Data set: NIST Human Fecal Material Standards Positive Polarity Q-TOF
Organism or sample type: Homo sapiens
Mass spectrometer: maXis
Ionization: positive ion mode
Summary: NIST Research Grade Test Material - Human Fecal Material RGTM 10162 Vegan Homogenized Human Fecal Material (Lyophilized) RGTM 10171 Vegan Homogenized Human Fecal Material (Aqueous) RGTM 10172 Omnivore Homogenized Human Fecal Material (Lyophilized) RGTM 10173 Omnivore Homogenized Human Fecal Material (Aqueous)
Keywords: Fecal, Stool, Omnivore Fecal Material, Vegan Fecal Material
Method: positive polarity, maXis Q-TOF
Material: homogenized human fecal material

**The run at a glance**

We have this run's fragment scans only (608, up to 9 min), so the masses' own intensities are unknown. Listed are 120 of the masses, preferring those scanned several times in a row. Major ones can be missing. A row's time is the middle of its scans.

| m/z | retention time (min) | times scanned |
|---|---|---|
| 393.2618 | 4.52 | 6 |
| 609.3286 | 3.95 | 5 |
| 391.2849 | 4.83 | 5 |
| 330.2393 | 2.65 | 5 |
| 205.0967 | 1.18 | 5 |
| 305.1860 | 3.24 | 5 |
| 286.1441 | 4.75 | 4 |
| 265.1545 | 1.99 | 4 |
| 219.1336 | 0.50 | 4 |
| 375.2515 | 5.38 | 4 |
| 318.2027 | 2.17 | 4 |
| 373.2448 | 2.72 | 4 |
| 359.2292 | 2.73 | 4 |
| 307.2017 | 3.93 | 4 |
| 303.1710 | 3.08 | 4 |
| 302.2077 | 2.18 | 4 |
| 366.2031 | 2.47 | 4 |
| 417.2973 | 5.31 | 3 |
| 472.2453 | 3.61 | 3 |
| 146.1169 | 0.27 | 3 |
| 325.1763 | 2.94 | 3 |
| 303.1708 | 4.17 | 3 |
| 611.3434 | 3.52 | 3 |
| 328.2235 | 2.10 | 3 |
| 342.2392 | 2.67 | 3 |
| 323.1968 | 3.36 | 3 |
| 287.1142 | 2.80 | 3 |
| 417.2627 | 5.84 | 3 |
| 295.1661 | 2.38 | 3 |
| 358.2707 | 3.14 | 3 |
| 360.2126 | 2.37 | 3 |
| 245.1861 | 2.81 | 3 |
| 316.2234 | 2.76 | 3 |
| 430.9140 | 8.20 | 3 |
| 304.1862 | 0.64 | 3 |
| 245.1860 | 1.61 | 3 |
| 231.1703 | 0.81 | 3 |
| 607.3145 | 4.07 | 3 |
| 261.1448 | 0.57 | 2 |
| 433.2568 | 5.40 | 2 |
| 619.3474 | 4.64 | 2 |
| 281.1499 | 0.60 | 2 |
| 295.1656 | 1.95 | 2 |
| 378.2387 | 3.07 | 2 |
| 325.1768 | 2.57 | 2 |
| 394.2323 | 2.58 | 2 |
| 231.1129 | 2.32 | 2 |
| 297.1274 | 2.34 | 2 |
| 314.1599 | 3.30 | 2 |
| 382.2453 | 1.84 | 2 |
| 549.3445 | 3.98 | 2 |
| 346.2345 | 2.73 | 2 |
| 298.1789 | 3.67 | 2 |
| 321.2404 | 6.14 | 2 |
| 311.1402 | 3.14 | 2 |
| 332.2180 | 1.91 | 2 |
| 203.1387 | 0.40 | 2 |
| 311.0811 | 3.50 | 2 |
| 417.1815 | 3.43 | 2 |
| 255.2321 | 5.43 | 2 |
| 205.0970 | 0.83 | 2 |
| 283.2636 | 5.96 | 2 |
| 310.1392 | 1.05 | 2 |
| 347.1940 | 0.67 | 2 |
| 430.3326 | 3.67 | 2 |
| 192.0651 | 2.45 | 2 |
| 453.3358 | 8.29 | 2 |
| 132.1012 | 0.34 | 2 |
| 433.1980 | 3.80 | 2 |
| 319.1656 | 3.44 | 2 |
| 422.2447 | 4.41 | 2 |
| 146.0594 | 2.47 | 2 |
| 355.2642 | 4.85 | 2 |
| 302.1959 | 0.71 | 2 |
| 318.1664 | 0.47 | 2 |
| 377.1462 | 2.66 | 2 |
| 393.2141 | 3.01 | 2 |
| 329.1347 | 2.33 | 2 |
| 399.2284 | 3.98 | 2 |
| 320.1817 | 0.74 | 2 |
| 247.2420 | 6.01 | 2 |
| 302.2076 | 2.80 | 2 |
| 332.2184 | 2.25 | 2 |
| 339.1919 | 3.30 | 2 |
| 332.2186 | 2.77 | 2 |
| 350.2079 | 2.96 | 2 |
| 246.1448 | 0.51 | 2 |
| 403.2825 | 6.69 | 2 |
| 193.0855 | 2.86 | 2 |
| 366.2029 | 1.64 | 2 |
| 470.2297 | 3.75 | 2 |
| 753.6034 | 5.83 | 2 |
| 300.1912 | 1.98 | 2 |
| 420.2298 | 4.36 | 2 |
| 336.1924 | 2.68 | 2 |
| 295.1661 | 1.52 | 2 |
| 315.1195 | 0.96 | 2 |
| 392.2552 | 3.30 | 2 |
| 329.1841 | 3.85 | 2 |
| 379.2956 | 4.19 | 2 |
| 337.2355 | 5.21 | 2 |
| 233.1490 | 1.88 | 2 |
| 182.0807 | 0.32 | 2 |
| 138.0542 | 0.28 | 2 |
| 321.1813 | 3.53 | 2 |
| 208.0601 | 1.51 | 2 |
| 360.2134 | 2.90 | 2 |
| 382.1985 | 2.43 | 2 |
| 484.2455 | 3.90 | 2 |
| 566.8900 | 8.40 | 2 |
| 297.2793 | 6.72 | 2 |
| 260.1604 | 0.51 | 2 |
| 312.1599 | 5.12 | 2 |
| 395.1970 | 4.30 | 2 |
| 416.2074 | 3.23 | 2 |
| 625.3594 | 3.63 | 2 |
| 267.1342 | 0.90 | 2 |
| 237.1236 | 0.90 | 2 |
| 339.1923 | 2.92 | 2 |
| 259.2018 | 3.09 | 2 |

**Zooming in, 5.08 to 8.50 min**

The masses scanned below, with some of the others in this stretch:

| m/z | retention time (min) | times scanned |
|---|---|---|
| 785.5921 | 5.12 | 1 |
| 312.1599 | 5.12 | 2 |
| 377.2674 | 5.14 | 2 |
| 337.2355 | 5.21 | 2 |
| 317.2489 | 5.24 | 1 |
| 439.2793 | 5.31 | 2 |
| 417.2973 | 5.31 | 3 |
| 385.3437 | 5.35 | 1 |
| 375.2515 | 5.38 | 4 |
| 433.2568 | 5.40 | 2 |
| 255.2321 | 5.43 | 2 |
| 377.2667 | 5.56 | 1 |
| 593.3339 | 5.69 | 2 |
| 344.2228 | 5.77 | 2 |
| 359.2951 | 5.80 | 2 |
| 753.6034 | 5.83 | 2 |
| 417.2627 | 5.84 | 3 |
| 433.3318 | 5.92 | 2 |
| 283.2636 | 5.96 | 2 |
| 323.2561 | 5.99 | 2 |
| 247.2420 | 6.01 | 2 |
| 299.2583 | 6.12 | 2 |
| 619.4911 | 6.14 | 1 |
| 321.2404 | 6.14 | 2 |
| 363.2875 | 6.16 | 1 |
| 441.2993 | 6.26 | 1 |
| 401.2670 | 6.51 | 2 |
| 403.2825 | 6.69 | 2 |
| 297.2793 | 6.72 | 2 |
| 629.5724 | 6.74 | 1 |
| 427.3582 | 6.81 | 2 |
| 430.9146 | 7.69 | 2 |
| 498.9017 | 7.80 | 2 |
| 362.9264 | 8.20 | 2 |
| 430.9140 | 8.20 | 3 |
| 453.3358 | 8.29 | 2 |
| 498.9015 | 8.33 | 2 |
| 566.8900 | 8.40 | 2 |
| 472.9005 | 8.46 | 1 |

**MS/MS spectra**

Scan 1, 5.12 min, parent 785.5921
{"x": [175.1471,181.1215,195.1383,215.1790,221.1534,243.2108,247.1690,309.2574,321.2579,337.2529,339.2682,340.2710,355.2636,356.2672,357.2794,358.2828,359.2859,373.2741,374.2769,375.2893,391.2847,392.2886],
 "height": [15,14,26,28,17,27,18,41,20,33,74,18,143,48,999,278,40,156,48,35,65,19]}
Composition C48H81O8+; not identified further. Another ion of the same compound would help confirm this.

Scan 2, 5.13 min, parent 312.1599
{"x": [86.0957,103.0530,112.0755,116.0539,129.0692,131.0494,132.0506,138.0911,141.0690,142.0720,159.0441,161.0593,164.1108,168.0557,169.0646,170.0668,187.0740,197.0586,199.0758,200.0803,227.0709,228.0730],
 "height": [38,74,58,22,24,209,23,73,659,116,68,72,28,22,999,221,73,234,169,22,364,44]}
Composition C19H22NO3+; not identified further. Confidence 1.00.
Peak assignments:
- 103.0530: C8H7+
- 112.0755: C6H10NO+
- 131.0494: C9H7O+
- 138.0911: C8H12NO+
- 141.0690: C11H9+
- 159.0441: C10H7O2+
- 161.0593: C10H9O2+
- 169.0646: C12H9O+
- 187.0740: C12H11O2+
- 197.0586: C13H9O2+

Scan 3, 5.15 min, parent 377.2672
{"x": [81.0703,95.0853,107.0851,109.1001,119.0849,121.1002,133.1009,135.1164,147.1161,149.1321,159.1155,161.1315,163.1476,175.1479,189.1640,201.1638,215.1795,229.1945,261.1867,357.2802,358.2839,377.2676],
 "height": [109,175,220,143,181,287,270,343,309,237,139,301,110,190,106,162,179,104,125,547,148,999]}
Best ion formula, uncertain: C23H37O4+. Confidence 0.79.
Peak assignments:
- 81.0703: C6H9+
- 95.0853: C7H11+
- 107.0851: C8H11+
- 109.1001: C8H13+
- 119.0849: C9H11+
- 121.1002: C9H13+
- 133.1009: C10H13+
- 135.1164: C10H15+
- 147.1161: C11H15+
- 149.1321: C11H17+
- 159.1155: C12H15+
- 161.1315: C12H17+
- 163.1476: C12H19+
- 175.1479: C13H19+
- 201.1638: C15H21+
- 215.1795: C16H23+
- 229.1945: C17H25+
- 377.2676: C23H37O4+ precursor

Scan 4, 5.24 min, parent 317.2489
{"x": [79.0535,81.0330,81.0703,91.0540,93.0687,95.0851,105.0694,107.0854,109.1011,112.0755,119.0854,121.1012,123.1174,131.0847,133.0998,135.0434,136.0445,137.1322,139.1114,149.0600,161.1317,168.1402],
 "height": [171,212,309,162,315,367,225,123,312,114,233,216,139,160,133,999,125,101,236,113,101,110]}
Composition C21H33O2+; not identified further. A better scan would help confirm this. Confidence 0.91.
Peak assignments:
- 79.0535: C6H7+
- 81.0330: C5H5O+
- 81.0703: C6H9+
- 91.0540: C7H7+
- 93.0687: C7H9+
- 95.0851: C7H11+
- 105.0694: C8H9+
- 107.0854: C8H11+
- 109.1011: C8H13+
- 119.0854: C9H11+
- 121.1012: C9H13+
- 131.0847: C10H11+
- 133.0998: C10H13+
- 135.0434: C8H7O2+
- 137.1322: C10H17+
- 139.1114: C9H15O+
- 149.0600: C9H9O2+
- 161.1317: C12H17+

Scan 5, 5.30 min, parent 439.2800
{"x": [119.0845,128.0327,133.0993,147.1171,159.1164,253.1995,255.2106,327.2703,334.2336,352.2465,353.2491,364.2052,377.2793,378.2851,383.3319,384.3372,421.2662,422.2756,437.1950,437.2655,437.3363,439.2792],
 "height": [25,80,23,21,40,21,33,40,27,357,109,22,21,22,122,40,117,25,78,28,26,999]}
Losses from the precursor: H2O to 421.2662. Low-mass fragments fit 159.1164 C12H15+, 119.0845 C9H11+.

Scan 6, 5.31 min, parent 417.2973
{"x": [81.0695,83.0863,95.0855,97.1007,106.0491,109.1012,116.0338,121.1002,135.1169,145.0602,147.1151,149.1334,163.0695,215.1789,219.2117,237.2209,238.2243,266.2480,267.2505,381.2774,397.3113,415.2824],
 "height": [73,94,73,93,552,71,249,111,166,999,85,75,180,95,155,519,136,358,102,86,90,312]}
Ion C21H41N2O6+, likely [M+H]+ of C21H40N2O6; structure open. Confidence 0.96.
Peak assignments:
- 81.0695: C6H9+
- 95.0855: C7H11+
- 97.1007: C7H13+
- 106.0491: C3H8NO3+
- 109.1012: C8H13+
- 116.0338: C4H6NO3+
- 121.1002: C9H13+
- 135.1169: C10H15+
- 145.0602: C5H9N2O3+
- 215.1789: C16H23+
- 237.2209: C16H29O+
- 266.2480: C17H32NO+
Chance of each structure for C21H40N2O6 [M+H]+:
- 13% CCCCCCCCCCCCCC(O)CC(=O)NCC(=O)NC(CO)C(=O)O (in silico)
- 7% CC(C)CCCCCCCCCCC(O)CC(=O)NCC(=O)NC(CO)C(=O)O (in silico)
- 80% not listed

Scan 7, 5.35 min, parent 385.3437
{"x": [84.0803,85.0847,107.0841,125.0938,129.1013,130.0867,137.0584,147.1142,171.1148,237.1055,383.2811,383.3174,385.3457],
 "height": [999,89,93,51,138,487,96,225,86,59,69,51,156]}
Tentatively Lys-C16:0, CCCCCCCCCCCCCCCC(=O)NC(CCCCN)C(=O)O or a related isomer (C22H44N2O3, [M+H]+). A better scan would help confirm this. Confidence 0.50.
Peak assignments:
- 84.0803: C5H10N+
- 129.1013: C6H13N2O+
- 137.0584: C8H9O2+

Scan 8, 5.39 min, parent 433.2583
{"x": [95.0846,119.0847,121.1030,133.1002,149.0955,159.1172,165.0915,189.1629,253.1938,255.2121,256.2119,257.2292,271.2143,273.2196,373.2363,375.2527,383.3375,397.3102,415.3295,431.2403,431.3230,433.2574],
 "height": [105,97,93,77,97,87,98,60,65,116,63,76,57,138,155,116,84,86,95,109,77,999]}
Best ion formula, uncertain: C25H37O6+.

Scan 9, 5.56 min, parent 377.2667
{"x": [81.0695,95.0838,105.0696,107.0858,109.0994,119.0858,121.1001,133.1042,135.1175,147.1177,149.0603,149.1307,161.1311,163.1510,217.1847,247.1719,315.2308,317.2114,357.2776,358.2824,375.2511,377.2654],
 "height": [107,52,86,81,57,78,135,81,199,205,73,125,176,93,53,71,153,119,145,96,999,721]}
Best ion formula, uncertain: C21H38NaO4+. A better scan would help confirm this.

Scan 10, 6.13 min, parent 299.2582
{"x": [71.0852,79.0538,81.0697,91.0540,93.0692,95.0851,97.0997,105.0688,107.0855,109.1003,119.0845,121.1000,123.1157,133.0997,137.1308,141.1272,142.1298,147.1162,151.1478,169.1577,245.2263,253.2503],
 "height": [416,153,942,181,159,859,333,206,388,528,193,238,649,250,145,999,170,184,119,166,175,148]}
Tentatively 10-Oxooctadecanoic acid, CCCCCCCCC(=O)CCCCCCCCC(=O)O (C18H34O3, [M+H]+). Confidence 0.65.
Peak assignments:
- 71.0852: C5H11+
- 79.0538: C6H7+
- 81.0697: C6H9+
- 91.0540: C7H7+
- 93.0692: C7H9+
- 95.0851: C7H11+
- 105.0688: C8H9+
- 107.0855: C8H11+
- 109.1003: C8H13+
- 119.0845: C9H11+
- 121.1000: C9H13+
- 123.1157: C9H15+
- 133.0997: C10H13+
- 141.1272: C9H17O+
- 147.1162: C11H15+
- 151.1478: C11H19+
- 169.1577: C11H21O+
- 245.2263: C18H29+
- 253.2503: C17H33O+
Chance of each structure for C18H34O3 [M+H]+:
- 65% 10-Oxooctadecanoic acid, CCCCCCCCC(=O)CCCCCCCCC(=O)O
- 35% not listed

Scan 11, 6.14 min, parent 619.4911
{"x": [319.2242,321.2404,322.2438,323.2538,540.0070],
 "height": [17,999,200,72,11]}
Comes out with scan 10, and the two masses fit one molecule, C18H34O3, as [M+H]+ there and [2M+Na]+ here. So this ion is probably C36H68NaO6+.
Peak assignments:
- 323.2538: C18H36NaO3+

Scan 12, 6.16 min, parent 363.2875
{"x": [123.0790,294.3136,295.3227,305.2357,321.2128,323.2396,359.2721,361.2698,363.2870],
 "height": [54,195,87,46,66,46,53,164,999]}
Composition C21H40NaO3+; not identified further. Another ion of the same compound would help confirm this.

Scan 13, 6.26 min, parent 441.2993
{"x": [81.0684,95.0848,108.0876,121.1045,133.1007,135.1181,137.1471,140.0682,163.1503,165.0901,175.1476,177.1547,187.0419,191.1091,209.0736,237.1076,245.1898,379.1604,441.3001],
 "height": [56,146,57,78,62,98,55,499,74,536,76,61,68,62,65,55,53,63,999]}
Low-mass fragments fit 133.1007 C10H13+, 95.0848 C7H11+.

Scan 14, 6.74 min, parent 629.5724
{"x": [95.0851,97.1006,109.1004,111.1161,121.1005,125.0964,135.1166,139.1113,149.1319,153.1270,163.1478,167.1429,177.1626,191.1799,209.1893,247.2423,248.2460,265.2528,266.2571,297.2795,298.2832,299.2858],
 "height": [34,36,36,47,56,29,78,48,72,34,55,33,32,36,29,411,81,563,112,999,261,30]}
Composition C38H77O6+; not identified further.

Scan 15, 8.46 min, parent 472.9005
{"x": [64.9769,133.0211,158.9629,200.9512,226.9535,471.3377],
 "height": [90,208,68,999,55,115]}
Reads as inorganic or metal-containing ion. Confidence 0.80.

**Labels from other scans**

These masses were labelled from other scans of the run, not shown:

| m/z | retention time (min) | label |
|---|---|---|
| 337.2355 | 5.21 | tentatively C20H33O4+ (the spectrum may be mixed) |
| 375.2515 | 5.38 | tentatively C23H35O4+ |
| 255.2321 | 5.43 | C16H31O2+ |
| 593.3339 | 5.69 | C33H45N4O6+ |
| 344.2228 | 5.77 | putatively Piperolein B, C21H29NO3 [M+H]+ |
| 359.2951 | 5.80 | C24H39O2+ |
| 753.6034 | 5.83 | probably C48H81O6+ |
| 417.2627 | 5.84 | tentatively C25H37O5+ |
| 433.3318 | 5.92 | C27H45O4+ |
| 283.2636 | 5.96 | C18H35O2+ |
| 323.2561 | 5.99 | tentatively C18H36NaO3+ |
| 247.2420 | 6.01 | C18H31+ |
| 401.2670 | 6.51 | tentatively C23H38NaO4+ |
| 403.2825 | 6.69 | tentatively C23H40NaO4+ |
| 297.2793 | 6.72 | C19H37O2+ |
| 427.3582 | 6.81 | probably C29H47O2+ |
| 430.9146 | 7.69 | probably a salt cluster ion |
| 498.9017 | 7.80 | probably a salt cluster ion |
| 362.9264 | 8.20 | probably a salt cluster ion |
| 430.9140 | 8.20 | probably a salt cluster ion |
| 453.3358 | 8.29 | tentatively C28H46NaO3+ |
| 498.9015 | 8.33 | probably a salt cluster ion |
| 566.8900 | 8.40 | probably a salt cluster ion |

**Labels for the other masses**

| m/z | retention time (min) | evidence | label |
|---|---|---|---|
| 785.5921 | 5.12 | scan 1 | probably C48H81O8+ |
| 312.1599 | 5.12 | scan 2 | C19H22NO3+ |
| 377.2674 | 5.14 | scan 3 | tentatively C23H37O4+ |
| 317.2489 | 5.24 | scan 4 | probably C21H33O2+ |
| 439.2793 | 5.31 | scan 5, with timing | probably [M+Na]+ of the molecule that gives 417.2973 (C21H40N2O6) |
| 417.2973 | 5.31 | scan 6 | probably C21H40N2O6 [M+H]+ |
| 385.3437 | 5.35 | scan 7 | tentatively Lys-C16:0 or an isomer, C22H44N2O3 [M+H]+ |
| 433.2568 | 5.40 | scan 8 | tentatively C25H37O6+ |
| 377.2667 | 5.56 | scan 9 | tentatively C21H38NaO4+ |
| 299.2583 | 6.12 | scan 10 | tentatively 10-Oxooctadecanoic acid, C18H34O3 [M+H]+ |
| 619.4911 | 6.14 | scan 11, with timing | probably [2M+Na]+ of the molecule that gives 299.2583 (tentatively 10-Oxooctadecanoic acid) |
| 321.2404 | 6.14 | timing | probably [M+Na]+ of the molecule that gives 299.2583 (tentatively 10-Oxooctadecanoic acid) |
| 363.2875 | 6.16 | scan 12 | probably C21H40NaO3+ |
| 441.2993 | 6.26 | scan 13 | not assigned |
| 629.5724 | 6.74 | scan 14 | probably C38H77O6+ |
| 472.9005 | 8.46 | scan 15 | probably an inorganic or metal-containing ion |

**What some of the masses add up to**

- At 5.31 min, 2 masses probably come from one molecule, C21H40N2O6: 417.2973 [M+H]+ and 439.2793 [M+Na]+.
- At 6.12 min, 3 masses probably come from one molecule, tentatively 10-Oxooctadecanoic acid (C18H34O3): 299.2583 [M+H]+, 321.2404 [M+Na]+ and 619.4911 [2M+Na]+.